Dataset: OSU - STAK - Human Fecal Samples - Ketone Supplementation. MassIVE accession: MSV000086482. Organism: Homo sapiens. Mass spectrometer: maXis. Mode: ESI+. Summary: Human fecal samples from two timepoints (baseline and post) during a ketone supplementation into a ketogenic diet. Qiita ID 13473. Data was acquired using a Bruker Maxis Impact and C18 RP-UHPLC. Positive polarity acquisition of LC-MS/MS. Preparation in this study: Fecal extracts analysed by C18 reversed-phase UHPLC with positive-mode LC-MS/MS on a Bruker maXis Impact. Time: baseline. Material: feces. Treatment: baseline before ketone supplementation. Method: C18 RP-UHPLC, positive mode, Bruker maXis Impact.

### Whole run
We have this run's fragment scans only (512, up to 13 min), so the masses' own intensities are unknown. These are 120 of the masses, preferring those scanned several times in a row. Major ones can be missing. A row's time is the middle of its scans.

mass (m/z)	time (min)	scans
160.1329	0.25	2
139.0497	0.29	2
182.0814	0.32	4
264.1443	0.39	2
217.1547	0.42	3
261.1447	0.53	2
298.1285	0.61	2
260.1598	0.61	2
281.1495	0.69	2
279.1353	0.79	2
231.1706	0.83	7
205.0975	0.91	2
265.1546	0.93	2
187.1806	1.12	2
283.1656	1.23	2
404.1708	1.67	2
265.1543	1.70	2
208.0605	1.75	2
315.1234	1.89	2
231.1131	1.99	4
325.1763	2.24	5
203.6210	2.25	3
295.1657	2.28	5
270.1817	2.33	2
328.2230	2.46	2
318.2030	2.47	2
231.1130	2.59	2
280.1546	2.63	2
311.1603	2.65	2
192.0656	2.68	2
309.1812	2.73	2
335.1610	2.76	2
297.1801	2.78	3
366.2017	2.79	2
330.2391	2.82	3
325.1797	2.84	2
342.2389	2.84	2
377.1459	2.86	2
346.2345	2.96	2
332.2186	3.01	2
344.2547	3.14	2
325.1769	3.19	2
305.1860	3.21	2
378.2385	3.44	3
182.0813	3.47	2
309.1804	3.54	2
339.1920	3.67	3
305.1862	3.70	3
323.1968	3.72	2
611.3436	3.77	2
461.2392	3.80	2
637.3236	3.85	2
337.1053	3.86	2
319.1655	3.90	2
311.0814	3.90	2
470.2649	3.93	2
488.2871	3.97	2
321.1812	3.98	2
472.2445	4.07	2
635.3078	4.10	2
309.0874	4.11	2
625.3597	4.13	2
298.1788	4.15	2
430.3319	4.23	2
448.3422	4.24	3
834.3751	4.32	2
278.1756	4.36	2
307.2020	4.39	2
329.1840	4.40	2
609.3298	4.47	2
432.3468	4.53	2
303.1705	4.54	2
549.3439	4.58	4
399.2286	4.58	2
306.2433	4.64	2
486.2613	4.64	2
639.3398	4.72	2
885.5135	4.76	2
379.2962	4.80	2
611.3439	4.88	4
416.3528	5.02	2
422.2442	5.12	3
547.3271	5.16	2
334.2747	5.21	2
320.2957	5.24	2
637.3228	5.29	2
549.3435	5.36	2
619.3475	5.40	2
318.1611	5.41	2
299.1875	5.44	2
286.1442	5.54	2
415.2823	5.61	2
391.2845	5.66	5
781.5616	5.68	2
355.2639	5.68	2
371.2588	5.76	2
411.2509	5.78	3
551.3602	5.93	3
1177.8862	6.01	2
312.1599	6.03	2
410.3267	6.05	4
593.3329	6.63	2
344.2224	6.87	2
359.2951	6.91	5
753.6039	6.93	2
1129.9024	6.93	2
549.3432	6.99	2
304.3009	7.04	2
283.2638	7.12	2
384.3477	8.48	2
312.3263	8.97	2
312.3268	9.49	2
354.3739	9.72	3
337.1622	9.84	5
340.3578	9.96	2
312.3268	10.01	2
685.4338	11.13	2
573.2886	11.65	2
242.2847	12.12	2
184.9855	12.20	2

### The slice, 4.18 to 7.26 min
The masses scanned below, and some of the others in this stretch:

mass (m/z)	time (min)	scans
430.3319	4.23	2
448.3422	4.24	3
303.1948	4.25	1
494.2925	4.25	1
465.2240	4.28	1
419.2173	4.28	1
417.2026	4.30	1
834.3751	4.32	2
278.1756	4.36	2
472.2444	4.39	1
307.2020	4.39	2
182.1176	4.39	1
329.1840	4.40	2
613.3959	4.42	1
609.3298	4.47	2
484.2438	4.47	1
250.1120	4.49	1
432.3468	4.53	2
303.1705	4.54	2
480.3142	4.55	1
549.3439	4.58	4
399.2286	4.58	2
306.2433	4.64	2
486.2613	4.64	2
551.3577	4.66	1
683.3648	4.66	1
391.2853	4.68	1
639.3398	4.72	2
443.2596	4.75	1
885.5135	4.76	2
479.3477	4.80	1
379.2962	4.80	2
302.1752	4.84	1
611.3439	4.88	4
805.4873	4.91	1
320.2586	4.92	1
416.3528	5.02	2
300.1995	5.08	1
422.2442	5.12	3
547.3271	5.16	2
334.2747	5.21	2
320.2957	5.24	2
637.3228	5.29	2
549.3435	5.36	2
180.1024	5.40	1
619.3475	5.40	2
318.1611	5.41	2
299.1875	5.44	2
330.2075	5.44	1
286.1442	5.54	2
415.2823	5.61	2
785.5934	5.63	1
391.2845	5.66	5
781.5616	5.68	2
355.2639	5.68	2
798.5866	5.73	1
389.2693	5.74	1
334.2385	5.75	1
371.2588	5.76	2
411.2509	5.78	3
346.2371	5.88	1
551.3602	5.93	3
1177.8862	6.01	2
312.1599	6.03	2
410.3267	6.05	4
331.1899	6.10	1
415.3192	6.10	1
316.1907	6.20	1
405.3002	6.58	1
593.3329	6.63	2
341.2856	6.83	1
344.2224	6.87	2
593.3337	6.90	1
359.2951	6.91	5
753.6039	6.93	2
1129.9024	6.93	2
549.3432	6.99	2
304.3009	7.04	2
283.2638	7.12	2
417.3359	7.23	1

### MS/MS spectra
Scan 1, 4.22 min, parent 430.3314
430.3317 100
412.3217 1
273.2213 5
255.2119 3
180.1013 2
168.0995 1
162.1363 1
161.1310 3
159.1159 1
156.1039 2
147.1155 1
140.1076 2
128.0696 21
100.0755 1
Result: Ion C27H44NO3+, likely [M+H]+ of C27H43NO3; structure open. Confidence 0.85. Likely class: Steroids and steroid derivatives.
Peak assignments:
  100.0755: C5H10NO+
  128.0696: C6H10NO2+
  140.1076: C8H14NO+
  159.1159: C12H15+
  180.1013: C10H14NO2+
  273.2213: C19H29O+ (loss of C8H15NO2)
  412.3217: C27H42NO2+ (loss of H2O)
  430.3317: C27H44NO3+ (precursor)

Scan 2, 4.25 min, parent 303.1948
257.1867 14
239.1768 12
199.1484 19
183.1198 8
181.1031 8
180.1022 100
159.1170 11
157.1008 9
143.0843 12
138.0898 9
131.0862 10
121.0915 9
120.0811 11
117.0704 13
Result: By mass alone: 159.1170 C12H15+, 157.1008 C12H13+, 131.0862 C10H11+, 117.0704 C9H9+. Formula: undetermined. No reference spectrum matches.

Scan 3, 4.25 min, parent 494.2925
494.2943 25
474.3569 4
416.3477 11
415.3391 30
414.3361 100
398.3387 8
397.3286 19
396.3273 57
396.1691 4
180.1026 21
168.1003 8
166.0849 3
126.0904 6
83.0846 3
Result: Ion C27H44NO5S+, likely [M+H]+ of C27H43NO5S; structure open. Confidence 0.77.
Peak assignments:
  126.0904: C7H12NO+
  180.1026: C10H14NO2+
  396.3273: C27H42NO+ (loss of H2O4S)
  414.3361: C27H44NO2+ (loss of SO3)
  494.2943: C27H44NO5S+ (precursor)

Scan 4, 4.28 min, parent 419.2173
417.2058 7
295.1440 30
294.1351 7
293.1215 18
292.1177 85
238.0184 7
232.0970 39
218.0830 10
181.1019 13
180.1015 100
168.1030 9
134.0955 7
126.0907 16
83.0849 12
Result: By mass alone: 134.0955 C9H12N+, 83.0849 C6H11+. Formula: undetermined. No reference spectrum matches.

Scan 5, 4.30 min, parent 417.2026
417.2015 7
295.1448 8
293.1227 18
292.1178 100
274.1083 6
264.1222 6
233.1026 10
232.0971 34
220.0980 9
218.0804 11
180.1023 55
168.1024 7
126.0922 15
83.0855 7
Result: By mass alone: 168.1024 C9H14NO2+, 83.0855 C6H11+. Ranked ion formulas (unconfirmed): C22H29N2O6+ 0.44. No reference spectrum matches.

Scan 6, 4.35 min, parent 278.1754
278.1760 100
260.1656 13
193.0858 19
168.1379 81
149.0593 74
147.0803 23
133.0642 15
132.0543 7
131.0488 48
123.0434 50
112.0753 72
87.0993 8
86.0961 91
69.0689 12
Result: [M+H]+ of C16H23NO3, probably O=C(CCCCc1ccc(O)c(O)c1)N1CCCCC1. Confidence 0.75. Likely class: Piperidines.
Peak assignments:
  69.0689: C5H9+
  86.0961: C5H12N+ (*N1CCCCC1)
  112.0753: C6H10NO+ (*C(=O)N1CCCCC1)
  123.0434: C7H7O2+ (*Cc1ccc(O)c(O)c1)
  131.0488: C9H7O+ (loss of C7H17NO2)
  133.0642: C9H9O+ (loss of C7H15NO2)
  147.0803: C10H11O+ (loss of C6H13NO2)
  149.0593: C9H9O2+ (loss of C7H15NO)
  168.1379: C10H18NO+ (*CCCCC(=O)N1CCCCC1)
  193.0858: C11H13O3+ (*C(=O)CCCCc1ccc(O)c(O)c1)
  260.1656: C16H22NO2+ (loss of H2O)
  278.1760: C16H24NO3+ (precursor)
Ranked candidates for C16H23NO3 [M+H]+:
  O=C(CCCCc1ccc(O)c(O)c1)N1CCCCC1: 75%
  other: 25%

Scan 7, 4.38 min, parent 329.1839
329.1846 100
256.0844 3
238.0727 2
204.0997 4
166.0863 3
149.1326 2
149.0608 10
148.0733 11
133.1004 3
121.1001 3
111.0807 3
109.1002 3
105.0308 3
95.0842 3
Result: Tentative composition C17H26N2NaO3+. Confidence 0.76.
Peak assignments:
  105.0308: C5H6NaO+
  109.1002: C8H13+
  111.0807: C7H11O+
  121.1001: C9H13+
  133.1004: C10H13+ (loss of C7H13N2NaO3)
  148.0733: C7H11NNaO+ (loss of C10H15NO2)
  149.1326: C11H17+ (loss of C6H9N2NaO3)
  166.0863: C9H12NO2+ (loss of C8H14NNaO)
  204.0997: C10H15NNaO2+ (loss of C7H11NO)
  329.1846: C17H26N2NaO3+ (precursor)

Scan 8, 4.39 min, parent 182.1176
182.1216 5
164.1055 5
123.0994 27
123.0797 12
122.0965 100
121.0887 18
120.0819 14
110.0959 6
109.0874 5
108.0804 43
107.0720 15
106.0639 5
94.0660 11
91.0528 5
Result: Ion C10H16NO2+, likely [M+H]+ of C10H15NO2; structure open. Confidence 0.73.
Peak assignments:
  107.0720: C7H9N+•
  108.0804: C7H10N+ (loss of C3H6O2)
  110.0959: C7H12N+ (loss of C3H4O2)
  121.0887: C8H11N+•
  122.0965: C8H12N+ (loss of C2H4O2)
  123.0797: C8H11O+ (loss of C2H5NO)

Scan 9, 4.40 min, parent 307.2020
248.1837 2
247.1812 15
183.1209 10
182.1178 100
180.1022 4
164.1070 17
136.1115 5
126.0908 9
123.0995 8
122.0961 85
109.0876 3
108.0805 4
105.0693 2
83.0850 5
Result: Tentative composition C17H27N2O3+. Confidence 0.51.
Peak assignments:
  83.0850: C6H11+
  122.0961: C8H12N+ (loss of C9H15NO3)
  126.0908: C7H12NO+ (loss of C10H15NO2)
  136.1115: C9H14N+ (loss of C8H13NO3)
  164.1070: C10H14NO+ (loss of C7H13NO2)
  182.1178: C10H16NO2+ (loss of C7H11NO)
  247.1812: C15H23N2O+ (loss of C2H4O2)

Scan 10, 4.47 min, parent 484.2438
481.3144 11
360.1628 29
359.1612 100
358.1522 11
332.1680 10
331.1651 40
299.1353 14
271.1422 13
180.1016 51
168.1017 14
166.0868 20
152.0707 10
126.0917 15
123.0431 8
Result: Composition C26H34N3O6+; not identified further. Confidence 0.97. Likely class: Tetrapyrroles and derivatives. May be an in-source fragment.
Peak assignments:
  123.0431: C7H7O2+
  126.0917: C7H12NO+
  152.0707: C8H10NO2+
  166.0868: C9H12NO2+
  168.1017: C9H14NO2+
  180.1016: C10H14NO2+
  271.1422: C16H19N2O2+
  299.1353: C14H21NO6+•
  331.1651: C18H23N2O4+ (loss of C8H11NO2)
  358.1522: C19H22N2O5+•
  359.1612: C19H23N2O5+ (loss of C7H11NO)

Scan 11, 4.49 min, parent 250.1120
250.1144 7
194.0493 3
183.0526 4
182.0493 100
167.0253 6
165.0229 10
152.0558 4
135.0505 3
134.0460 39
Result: Ion C11H16N5S+, likely [M+H]+ of C11H15N5S; structure open. Confidence 0.98. Likely class: Imidazopyrimidines.
Peak assignments:
  134.0460: C5H4N5+ (loss of C6H12S)
  165.0229: C6H5N4S+ (loss of C5H11N)
  182.0493: C6H8N5S+ (loss of C5H8)
  250.1144: C11H16N5S+ (precursor)
Ranked candidates for C11H15N5S [M+H]+:
  N-(3-methylbut-2-enyl)-2-methylsulfanyl-7H-purin-6-amine, CSc1nc(NCC=C(C)C)c2[nH]cnc2n1: 34%
  other: 66%

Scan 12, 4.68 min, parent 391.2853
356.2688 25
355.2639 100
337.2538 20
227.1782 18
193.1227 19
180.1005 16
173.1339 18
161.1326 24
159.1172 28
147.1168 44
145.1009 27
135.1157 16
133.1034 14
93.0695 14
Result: Composition C24H39O4+; not identified further. Confidence 1.00. Likely class: Steroids and steroid derivatives.
Peak assignments:
  93.0695: C7H9+
  135.1157: C10H15+
  145.1009: C11H13+
  147.1168: C11H15+
  159.1172: C12H15+
  161.1326: C12H17+
  193.1227: C12H17O2+ (loss of C12H22O2)
  227.1782: C17H23+ (loss of C7H16O4)
  337.2538: C24H33O+ (loss of 3 H2O)
  355.2639: C24H35O2+ (loss of 2 H2O)

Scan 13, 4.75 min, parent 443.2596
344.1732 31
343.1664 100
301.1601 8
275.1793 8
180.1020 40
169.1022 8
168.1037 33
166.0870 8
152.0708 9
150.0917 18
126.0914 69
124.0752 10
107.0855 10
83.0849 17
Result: By mass alone: 152.0708 C8H10NO2+, 150.0917 C9H12NO+, 126.0914 C7H12NO+, 107.0855 C8H11+, 83.0849 C6H11+. Formula: undetermined. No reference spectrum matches.

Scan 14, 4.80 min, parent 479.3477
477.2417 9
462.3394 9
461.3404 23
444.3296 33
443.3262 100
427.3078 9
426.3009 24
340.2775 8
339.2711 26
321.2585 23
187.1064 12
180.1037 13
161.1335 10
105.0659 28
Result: Ion C27H47N2O5+, likely [M+H]+ of C27H46N2O5; structure open. Confidence 0.86. Likely class: Steroids and steroid derivatives.
Peak assignments:
  105.0659: C3H9N2O2+
  187.1064: C8H15N2O3+
  321.2585: C24H33+
  426.3009: C27H40NO3+ (loss of 2 H2O + NH3)
  443.3262: C27H43N2O3+ (loss of 2 H2O)
Ranked candidates for C27H46N2O5 [M+H]+:
  CC(CCC(=O)NCC(N)C(=O)O)C1CCC2C3CCC4CC(O)CCC4(C)C3CC(O)C12C (in silico): 14%
  CC(CCC(=O)NC(CN)C(=O)O)C1CCC2C3CCC4CC(O)CCC4(C)C3CC(O)C12C (in silico): 5%
  CC(CCC(=O)NC(CO)C(N)=O)C1CCC2C3CCC4CC(O)CCC4(C)C3CC(O)C12C (in silico): 3%
  other: 78%

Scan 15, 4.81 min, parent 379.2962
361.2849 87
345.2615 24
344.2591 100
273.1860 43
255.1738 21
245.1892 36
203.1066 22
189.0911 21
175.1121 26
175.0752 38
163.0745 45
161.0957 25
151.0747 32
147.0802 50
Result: Tentative composition C22H39N2O3+. Confidence 0.54.
Peak assignments:
  147.0802: C10H11O+
  151.0747: C9H11O2+
  161.0957: C11H13O+
  163.0745: C10H11O2+
  175.0752: C11H11O2+
  175.1121: C12H15O+
  189.0911: C12H13O2+
  203.1066: C13H15O2+
  245.1892: C17H25O+ (loss of C5H14N2O2)
  344.2591: C22H34NO2+ (loss of H2O + NH3)
  361.2849: C22H37N2O2+ (loss of H2O)

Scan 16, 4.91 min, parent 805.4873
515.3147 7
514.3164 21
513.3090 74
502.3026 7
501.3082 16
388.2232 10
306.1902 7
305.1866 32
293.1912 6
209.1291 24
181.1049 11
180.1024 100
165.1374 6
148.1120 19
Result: By mass alone: 165.1374 C10H17N2+, 148.1120 C10H14N+. Formula: undetermined. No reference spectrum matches.

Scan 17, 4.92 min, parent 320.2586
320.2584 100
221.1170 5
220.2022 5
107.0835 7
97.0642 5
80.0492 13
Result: Composition C20H34NO2+; not identified further. Confidence 0.97.
Peak assignments:
  80.0492: C5H6N+
  97.0642: C6H9O+
  320.2584: C20H34NO2+ (precursor)

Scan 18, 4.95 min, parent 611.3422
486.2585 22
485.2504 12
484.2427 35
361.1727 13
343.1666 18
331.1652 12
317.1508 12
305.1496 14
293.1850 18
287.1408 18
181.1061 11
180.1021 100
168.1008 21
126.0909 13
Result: Ion C33H47N4O7+, likely [M+H]+ of C33H46N4O7; structure open. Confidence 0.91. Likely class: Tetrapyrroles and derivatives.
Peak assignments:
  126.0909: C7H12NO+
  168.1008: C9H14NO2+
  180.1021: C10H14NO2+
  287.1408: C19H17N3+•
  293.1850: C16H25N2O3+
  305.1496: C16H21N2O4+
  317.1508: C17H21N2O4+
  331.1652: C18H23N2O4+
  361.1727: C14H25N4O7+
  484.2427: C26H34N3O6+ (loss of C7H13NO)
  485.2504: C28H37O7+ (loss of C5H10N4)
  486.2585: C26H36N3O6+ (loss of C7H11NO)

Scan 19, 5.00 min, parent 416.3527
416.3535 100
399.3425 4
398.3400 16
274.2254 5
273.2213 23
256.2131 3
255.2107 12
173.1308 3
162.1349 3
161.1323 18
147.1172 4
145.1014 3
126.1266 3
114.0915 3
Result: Tentative: Tomatidine (C27H45NO2, [M+H]+), CC1CCC2(NC1)OC1CC3C4CCC5CC(O)CCC5(C)C4CCC3(C)C1C2C, or a close isomer. Class: Lipids and lipid-like molecules / Steroids and steroid derivatives.
Peak assignments:
  114.0915: C6H12NO+
  126.1266: C8H16N+
  145.1014: C11H13+
  147.1172: C11H15+
  161.1323: C12H17+
  255.2107: C19H27+ (loss of C8H19NO2)
  273.2213: C19H29O+ (loss of C8H17NO)
  398.3400: C27H44NO+ (loss of H2O)
  416.3535: C27H46NO2+ (precursor)

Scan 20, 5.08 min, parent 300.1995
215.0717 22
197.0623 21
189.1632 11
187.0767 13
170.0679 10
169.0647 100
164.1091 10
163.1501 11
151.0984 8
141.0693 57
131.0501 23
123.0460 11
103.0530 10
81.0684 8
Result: Formula: undetermined. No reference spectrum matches.

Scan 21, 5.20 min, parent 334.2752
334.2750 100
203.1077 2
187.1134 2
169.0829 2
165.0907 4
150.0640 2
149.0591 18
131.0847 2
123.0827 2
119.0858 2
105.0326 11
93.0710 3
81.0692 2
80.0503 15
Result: Composition C21H36NO2+; not identified further. A better scan would help confirm this. Confidence 0.98.
Peak assignments:
  80.0503: C5H6N+
  81.0692: C6H9+
  105.0326: C7H5O+
  119.0858: C9H11+
  131.0847: C10H11+
  149.0591: C9H9O2+ (loss of C12H27N)
  165.0907: C10H13O2+ (loss of C11H23N)
  334.2750: C21H36NO2+ (precursor)
Ranked candidates for C21H36NO2 [M]+:
  16-pyridin-1-ium-1-ylhexadecanoic acid, O=C(O)CCCCCCCCCCCCCCC[n+]1ccccc1: 21%
  other: 79%

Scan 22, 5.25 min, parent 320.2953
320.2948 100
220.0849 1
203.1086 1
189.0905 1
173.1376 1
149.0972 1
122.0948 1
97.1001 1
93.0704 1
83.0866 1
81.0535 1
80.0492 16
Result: Tentative composition C21H38NO+. A better scan would help confirm this. Confidence 0.70.
Peak assignments:
  80.0492: C5H6N+
  320.2948: C21H38NO+ (precursor)

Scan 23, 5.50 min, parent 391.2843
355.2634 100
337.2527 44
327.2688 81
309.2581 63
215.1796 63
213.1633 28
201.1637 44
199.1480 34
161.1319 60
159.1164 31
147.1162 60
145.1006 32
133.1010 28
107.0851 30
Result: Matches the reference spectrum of 12-Ketolithocholic acid. Formula C24H38O4, ion [M+H]+, structure CC(CCC(=O)O)C1CCC2C3CCC4CC(O)CCC4(C)C3CC(=O)C12C. Class: Lipids and lipid-like molecules / Steroids and steroid derivatives.
Peak assignments:
  107.0851: C8H11+
  133.1010: C10H13+
  145.1006: C11H13+
  147.1162: C11H15+
  159.1164: C12H15+
  161.1319: C12H17+
  199.1480: C15H19+ (loss of C9H20O4)
  201.1637: C15H21+ (loss of C9H18O4)
  213.1633: C16H21+ (loss of C8H18O4)
  215.1796: C16H23+ (loss of C8H16O4)
  309.2581: C23H33+
  327.2688: C23H35O+ (loss of CH2O2 + H2O)
  337.2527: C24H33O+ (loss of 3 H2O)
  355.2634: C24H35O2+ (loss of 2 H2O)

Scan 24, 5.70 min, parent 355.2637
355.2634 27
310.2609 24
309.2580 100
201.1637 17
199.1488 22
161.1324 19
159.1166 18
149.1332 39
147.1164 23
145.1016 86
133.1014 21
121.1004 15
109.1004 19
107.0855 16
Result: This mass peaks at the same time as that of scan 23, and the two masses fit one molecule, C24H38O4, as [M+H]+ there and [M+H-2H2O]+ here. So this ion is probably C24H35O2+.
Peak assignments:
  107.0855: C8H11+
  109.1004: C8H13+
  121.1004: C9H13+
  133.1014: C10H13+
  145.1016: C11H13+
  147.1164: C11H15+
  159.1166: C12H15+ (loss of C12H20O2)
  161.1324: C12H17+ (loss of C12H18O2)
  199.1488: C15H19+ (loss of C9H16O2)
  201.1637: C15H21+ (loss of C9H14O2)
  309.2580: C23H33+ (loss of CH2O2)
  355.2634: C24H35O2+ (precursor)

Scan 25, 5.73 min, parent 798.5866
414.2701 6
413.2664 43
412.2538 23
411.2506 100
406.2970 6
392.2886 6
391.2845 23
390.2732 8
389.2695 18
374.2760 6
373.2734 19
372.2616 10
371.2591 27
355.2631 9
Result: This mass peaks at the same time as that of scan 23, and together they fit one molecule, C24H38O4, as [M+H]+ there and [2M+NH4]+ here. So this ion is probably C48H80NO8+.
Peak assignments:
  355.2631: C24H35O2+
  371.2591: C24H35O3+
  373.2734: C24H37O3+
  389.2695: C24H37O4+
  391.2845: C24H39O4+
  411.2506: C26H35O4+
  413.2664: C26H37O4+

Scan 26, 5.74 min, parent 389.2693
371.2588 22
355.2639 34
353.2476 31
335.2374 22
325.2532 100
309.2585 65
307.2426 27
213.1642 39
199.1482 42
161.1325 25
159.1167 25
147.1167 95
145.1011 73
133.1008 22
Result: Composition C24H37O4+; not identified further. Confidence 1.00. Likely class: Steroids and steroid derivatives.
Peak assignments:
  133.1008: C10H13+
  145.1011: C11H13+
  147.1167: C11H15+
  159.1167: C12H15+
  161.1325: C12H17+
  199.1482: C15H19+ (loss of C9H18O4)
  213.1642: C16H21+ (loss of C8H16O4)
  307.2426: C23H31+
  309.2585: C23H33+ (loss of CH4O4)
  325.2532: C23H33O+ (loss of CH2O2 + H2O)
  335.2374: C24H31O+ (loss of 3 H2O)
  353.2476: C24H33O2+ (loss of 2 H2O)
  371.2588: C24H35O3+ (loss of H2O)

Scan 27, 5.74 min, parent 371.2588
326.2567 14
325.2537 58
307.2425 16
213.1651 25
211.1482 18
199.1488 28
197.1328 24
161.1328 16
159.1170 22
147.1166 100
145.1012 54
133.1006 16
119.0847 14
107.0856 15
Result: Composition C24H35O3+; not identified further. Confidence 1.00. Likely class: Steroids and steroid derivatives.
Peak assignments:
  107.0856: C8H11+
  119.0847: C9H11+
  133.1006: C10H13+
  145.1012: C11H13+
  147.1166: C11H15+
  159.1170: C12H15+
  161.1328: C12H17+
  197.1328: C15H17+ (loss of C9H18O3)
  199.1488: C15H19+ (loss of C9H16O3)
  211.1482: C16H19+ (loss of C8H16O3)
  307.2425: C23H31+ (loss of CH2O2 + H2O)
  325.2537: C23H33O+ (loss of CH2O2)

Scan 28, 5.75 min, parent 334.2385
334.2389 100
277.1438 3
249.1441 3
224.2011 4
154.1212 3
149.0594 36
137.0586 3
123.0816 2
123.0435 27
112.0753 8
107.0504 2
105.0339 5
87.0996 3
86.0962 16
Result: Ion C20H32NO3+, likely [M+H]+ of C20H31NO3; structure open. Confidence 0.96.
Peak assignments:
  86.0962: C5H12N+
  105.0339: C7H5O+
  112.0753: C6H10NO+
  123.0435: C7H7O2+
  137.0586: C8H9O2+ (loss of C12H23NO)
  149.0594: C9H9O2+ (loss of C11H23NO)
  224.2011: C14H26NO+ (loss of C6H6O2)
  334.2389: C20H32NO3+ (precursor)
Ranked candidates for C20H31NO3 [M+H]+:
  O=C(CCCCCCCCc1ccc(O)c(O)c1)N1CCCCC1 (in silico): 22%
  other: 78%

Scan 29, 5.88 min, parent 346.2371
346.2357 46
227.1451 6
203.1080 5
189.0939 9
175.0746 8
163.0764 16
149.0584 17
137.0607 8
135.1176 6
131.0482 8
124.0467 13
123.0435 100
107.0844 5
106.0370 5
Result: Composition C21H32NO3+; not identified further. Confidence 0.92. Likely class: Phenols. A better scan would help confirm this.
Peak assignments:
  107.0844: C8H11+
  123.0435: C7H7O2+
  131.0482: C9H7O+
  175.0746: C11H11O2+ (loss of C10H21NO)
  346.2357: C21H32NO3+ (precursor)

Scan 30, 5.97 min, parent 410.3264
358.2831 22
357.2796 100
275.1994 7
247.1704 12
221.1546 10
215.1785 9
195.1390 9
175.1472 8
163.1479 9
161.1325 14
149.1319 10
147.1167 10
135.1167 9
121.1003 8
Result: Ion C24H44NO4+, likely [M+NH4]+ of C24H40O4; structure open. Confidence 0.94. Likely class: Steroids and steroid derivatives.
Peak assignments:
  121.1003: C9H13+
  135.1167: C10H15+
  147.1167: C11H15+
  149.1319: C11H17+
  161.1325: C12H17+
  163.1479: C12H19+
  175.1472: C13H19+
  215.1785: C16H23+
  357.2796: C24H37O2+ (loss of 2 H2O + NH3)

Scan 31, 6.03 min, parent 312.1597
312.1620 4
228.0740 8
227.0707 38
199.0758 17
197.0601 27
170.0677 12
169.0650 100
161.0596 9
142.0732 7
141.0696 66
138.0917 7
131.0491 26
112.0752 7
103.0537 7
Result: Composition C19H22NO3+; not identified further. Confidence 1.00. Likely class: Benzodioxoles.
Peak assignments:
  103.0537: C8H7+
  112.0752: C6H10NO+
  131.0491: C9H7O+ (loss of C10H15NO2)
  138.0917: C8H12NO+ (loss of C11H10O2)
  141.0696: C11H9+ (loss of C8H13NO3)
  161.0596: C10H9O2+ (loss of C9H13NO)
  169.0650: C12H9O+ (loss of C7H13NO2)
  197.0601: C13H9O2+ (loss of C6H13NO)
  199.0758: C13H11O2+ (loss of C6H11NO)
  227.0707: C14H11O3+ (loss of C5H11N)
  312.1620: C19H22NO3+ (precursor)

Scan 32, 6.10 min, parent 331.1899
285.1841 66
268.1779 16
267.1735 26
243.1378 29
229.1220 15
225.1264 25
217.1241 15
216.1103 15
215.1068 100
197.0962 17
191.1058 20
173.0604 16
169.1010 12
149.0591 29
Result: Tentative: carnosol (C20H26O4, [M+H]+), CC(C)c1cc2c(c(O)c1O)C13CCCC(C)(C)C1CC2OC3=O, or a close isomer. Belongs to Lipids and lipid-like molecules / Prenol lipids.
Peak assignments:
  149.0591: C9H9O2+ (loss of C11H18O2)
  169.1010: C13H13+ (loss of C7H14O4)
  191.1058: C12H15O2+ (loss of C8H12O2)
  197.0962: C14H13O+ (loss of C6H14O3)
  215.1068: C14H15O2+ (loss of C6H12O2)
  225.1264: C16H17O+ (loss of C4H10O3)
  229.1220: C15H17O2+ (loss of C5H10O2)
  243.1378: C16H19O2+ (loss of C4H8O2)
  267.1735: C19H23O+ (loss of CH2O2 + H2O)
  285.1841: C19H25O2+ (loss of CH2O2)

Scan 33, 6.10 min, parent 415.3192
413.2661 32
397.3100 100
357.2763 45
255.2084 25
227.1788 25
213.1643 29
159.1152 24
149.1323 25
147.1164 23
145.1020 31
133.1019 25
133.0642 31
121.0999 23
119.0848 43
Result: Composition C27H43O3+; not identified further. Confidence 1.00. Likely class: Steroids and steroid derivatives.
Peak assignments:
  119.0848: C9H11+
  133.0642: C9H9O+
  133.1019: C10H13+
  147.1164: C11H15+
  149.1323: C11H17+
  213.1643: C16H21+
  227.1788: C17H23+ (loss of C10H20O3)
  357.2763: C24H37O2+ (loss of C3H6O)
  397.3100: C27H41O2+ (loss of H2O)

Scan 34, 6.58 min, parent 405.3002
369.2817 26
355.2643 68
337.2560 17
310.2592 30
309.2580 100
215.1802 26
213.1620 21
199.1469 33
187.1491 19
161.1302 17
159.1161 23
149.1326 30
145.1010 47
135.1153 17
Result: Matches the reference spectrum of methyl (3alpha)-3-hydroxy-12-oxocholan-24-oate. Formula C25H40O4, ion [M+H]+, structure COC(=O)CCC(C)C1CCC2C3CCC4CC(O)CCC4(C)C3CC(=O)C12C. (Lipids and lipid-like molecules / Steroids and steroid derivatives).
Peak assignments:
  145.1010: C11H13+
  149.1326: C11H17+
  159.1161: C12H15+
  199.1469: C15H19+
  215.1802: C16H23+ (loss of C9H18O4)
  309.2580: C23H33+
  355.2643: C24H35O2+

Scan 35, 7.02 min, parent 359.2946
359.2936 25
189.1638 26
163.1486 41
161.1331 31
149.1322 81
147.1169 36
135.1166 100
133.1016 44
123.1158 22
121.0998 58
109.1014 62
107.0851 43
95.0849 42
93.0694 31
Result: Putatively Lithocholic acid (C24H40O3, [M+H-H2O]+): CC(CCC(=O)O)C1CCC2C3CCC4CC(O)CCC4(C)C3CCC12C. (Steroids and steroid derivatives).
Peak assignments:
  93.0694: C7H9+
  95.0849: C7H11+
  107.0851: C8H11+
  109.1014: C8H13+
  123.1158: C9H15+
  133.1016: C10H13+
  135.1166: C10H15+
  147.1169: C11H15+
  149.1322: C11H17+
  161.1331: C12H17+ (loss of C12H22O2)
  163.1486: C12H19+ (loss of C12H20O2)
  189.1638: C14H21+ (loss of C10H18O2)
  359.2936: C24H39O2+ (precursor)

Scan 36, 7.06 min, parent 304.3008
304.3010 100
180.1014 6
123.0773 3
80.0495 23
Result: Composition C21H38N+; not identified further. Confidence 1.00. Likely class: Pyridines and derivatives.
Peak assignments:
  80.0495: C5H6N+
  304.3010: C21H38N+ (precursor)

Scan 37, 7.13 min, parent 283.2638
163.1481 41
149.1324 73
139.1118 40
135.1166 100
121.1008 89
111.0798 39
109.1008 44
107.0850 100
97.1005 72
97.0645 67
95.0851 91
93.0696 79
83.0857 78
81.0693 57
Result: Composition C18H35O2+; not identified further. Confidence 1.00. Likely class: Fatty Acyls.
Peak assignments:
  81.0693: C6H9+
  83.0857: C6H11+
  93.0696: C7H9+
  95.0851: C7H11+ (loss of C11H24O2)
  97.0645: C6H9O+ (loss of C12H26O)
  97.1005: C7H13+ (loss of C11H22O2)
  107.0850: C8H11+
  109.1008: C8H13+ (loss of C10H22O2)
  111.0798: C7H11O+ (loss of C11H24O)
  121.1008: C9H13+
  135.1166: C10H15+
  139.1118: C9H15O+ (loss of C9H20O)
  149.1324: C11H17+

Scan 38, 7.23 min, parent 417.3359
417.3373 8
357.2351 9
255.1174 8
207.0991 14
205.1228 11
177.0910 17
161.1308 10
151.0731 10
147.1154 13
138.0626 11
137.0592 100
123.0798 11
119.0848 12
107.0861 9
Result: Composition C27H45O3+; not identified further. Confidence 0.94.
Peak assignments:
  107.0861: C8H11+
  119.0848: C9H11+
  123.0798: C8H11O+
  137.0592: C8H9O2+
  177.0910: C11H13O2+
  205.1228: C13H17O2+
  417.3373: C27H45O3+ (precursor)

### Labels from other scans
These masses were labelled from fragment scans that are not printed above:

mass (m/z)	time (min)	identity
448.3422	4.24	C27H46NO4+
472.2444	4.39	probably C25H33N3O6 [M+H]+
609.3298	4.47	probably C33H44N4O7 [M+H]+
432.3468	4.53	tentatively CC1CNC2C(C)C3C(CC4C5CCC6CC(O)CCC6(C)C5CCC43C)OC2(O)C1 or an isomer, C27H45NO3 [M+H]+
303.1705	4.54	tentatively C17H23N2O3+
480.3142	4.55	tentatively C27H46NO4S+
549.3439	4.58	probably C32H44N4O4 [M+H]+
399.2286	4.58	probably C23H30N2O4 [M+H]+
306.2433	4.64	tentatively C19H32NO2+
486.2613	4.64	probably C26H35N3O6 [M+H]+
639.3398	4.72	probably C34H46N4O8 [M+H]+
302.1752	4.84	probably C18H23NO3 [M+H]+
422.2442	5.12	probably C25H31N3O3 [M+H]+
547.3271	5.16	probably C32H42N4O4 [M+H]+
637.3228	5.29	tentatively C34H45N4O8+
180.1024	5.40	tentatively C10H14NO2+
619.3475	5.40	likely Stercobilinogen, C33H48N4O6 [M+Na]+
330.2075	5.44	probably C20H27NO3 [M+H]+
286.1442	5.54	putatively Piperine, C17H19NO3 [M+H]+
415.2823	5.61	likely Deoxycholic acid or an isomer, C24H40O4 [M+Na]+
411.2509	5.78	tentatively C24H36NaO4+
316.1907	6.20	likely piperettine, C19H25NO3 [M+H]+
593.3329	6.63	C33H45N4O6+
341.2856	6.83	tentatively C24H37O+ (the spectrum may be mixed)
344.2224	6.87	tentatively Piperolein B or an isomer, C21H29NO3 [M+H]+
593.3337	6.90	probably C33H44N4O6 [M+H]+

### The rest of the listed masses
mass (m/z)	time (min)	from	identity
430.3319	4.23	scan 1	probably C27H43NO3 [M+H]+
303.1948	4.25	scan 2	not assigned
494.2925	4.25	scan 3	probably C27H43NO5S [M+H]+
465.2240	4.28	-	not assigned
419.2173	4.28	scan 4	not assigned
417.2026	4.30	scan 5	not assigned
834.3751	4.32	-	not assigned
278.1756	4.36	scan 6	likely O=C(CCCCc1ccc(O)c(O)c1)N1CCCCC1, C16H23NO3 [M+H]+
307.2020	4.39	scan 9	tentatively C17H27N2O3+
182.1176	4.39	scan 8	probably C10H15NO2 [M+H]+
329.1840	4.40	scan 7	tentatively C17H26N2NaO3+
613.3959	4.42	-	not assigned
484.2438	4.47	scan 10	C26H34N3O6+
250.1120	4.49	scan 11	probably C11H15N5S [M+H]+
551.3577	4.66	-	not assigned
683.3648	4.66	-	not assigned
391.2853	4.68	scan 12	C24H39O4+
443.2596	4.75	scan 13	not assigned
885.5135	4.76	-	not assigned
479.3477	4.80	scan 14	probably C27H46N2O5 [M+H]+
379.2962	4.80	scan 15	tentatively C22H39N2O3+
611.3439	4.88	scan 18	probably C33H46N4O7 [M+H]+
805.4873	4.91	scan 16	not assigned
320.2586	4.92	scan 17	C20H34NO2+
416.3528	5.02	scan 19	tentatively Tomatidine or an isomer, C27H45NO2 [M+H]+
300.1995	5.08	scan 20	not assigned
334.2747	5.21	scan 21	probably C21H36NO2+
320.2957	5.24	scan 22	tentatively C21H38NO+
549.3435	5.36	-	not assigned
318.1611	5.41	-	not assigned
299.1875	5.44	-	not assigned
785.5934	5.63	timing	probably [2M+H]+ of the molecule that gives 415.2823 (likely Deoxycholic acid or an isomer)
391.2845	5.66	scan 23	putatively 12-Ketolithocholic acid, C24H38O4 [M+H]+
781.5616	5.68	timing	probably [2M+H]+ of the molecule that gives 391.2845 (putatively 12-Ketolithocholic acid)
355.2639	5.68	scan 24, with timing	probably [M+H-2H2O]+ of the molecule that gives 391.2845 (putatively 12-Ketolithocholic acid)
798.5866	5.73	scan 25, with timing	probably [2M+NH4]+ of the molecule that gives 391.2845 (putatively 12-Ketolithocholic acid)
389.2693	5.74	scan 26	C24H37O4+
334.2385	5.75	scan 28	probably C20H31NO3 [M+H]+
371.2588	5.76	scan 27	C24H35O3+
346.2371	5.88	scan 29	probably C21H32NO3+
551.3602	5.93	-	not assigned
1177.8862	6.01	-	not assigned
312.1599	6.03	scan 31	C19H22NO3+
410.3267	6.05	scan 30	probably C24H40O4 [M+NH4]+
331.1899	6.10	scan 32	tentatively carnosol or an isomer, C20H26O4 [M+H]+
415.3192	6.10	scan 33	C27H43O3+
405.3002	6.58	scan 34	putatively methyl (3alpha)-3-hydroxy-12-oxocholan-24-oate, C25H40O4 [M+H]+
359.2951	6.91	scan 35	putatively Lithocholic acid, C24H40O3 [M+H-H2O]+
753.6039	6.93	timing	probably [2M+H]+ of the molecule that gives 359.2951 (putatively Lithocholic acid)
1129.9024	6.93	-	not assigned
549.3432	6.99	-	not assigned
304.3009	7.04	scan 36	C21H38N+
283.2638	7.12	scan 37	C18H35O2+
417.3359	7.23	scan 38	C27H45O3+

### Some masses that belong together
- At 5.61 min, 2 masses probably come from one molecule, likely Deoxycholic acid or an isomer (C24H40O4): 415.2823 [M+Na]+ and 785.5934 [2M+H]+.
- At 5.66 min, 4 masses probably come from one molecule, putatively 12-Ketolithocholic acid (C24H38O4): 391.2845 [M+H]+, 355.2639 [M+H-2H2O]+, 781.5616 [2M+H]+ and 798.5866 [2M+NH4]+.
- At 6.91 min, 2 masses probably come from one molecule, putatively Lithocholic acid (C24H40O3): 359.2951 [M+H-H2O]+ and 753.6039 [2M+H]+.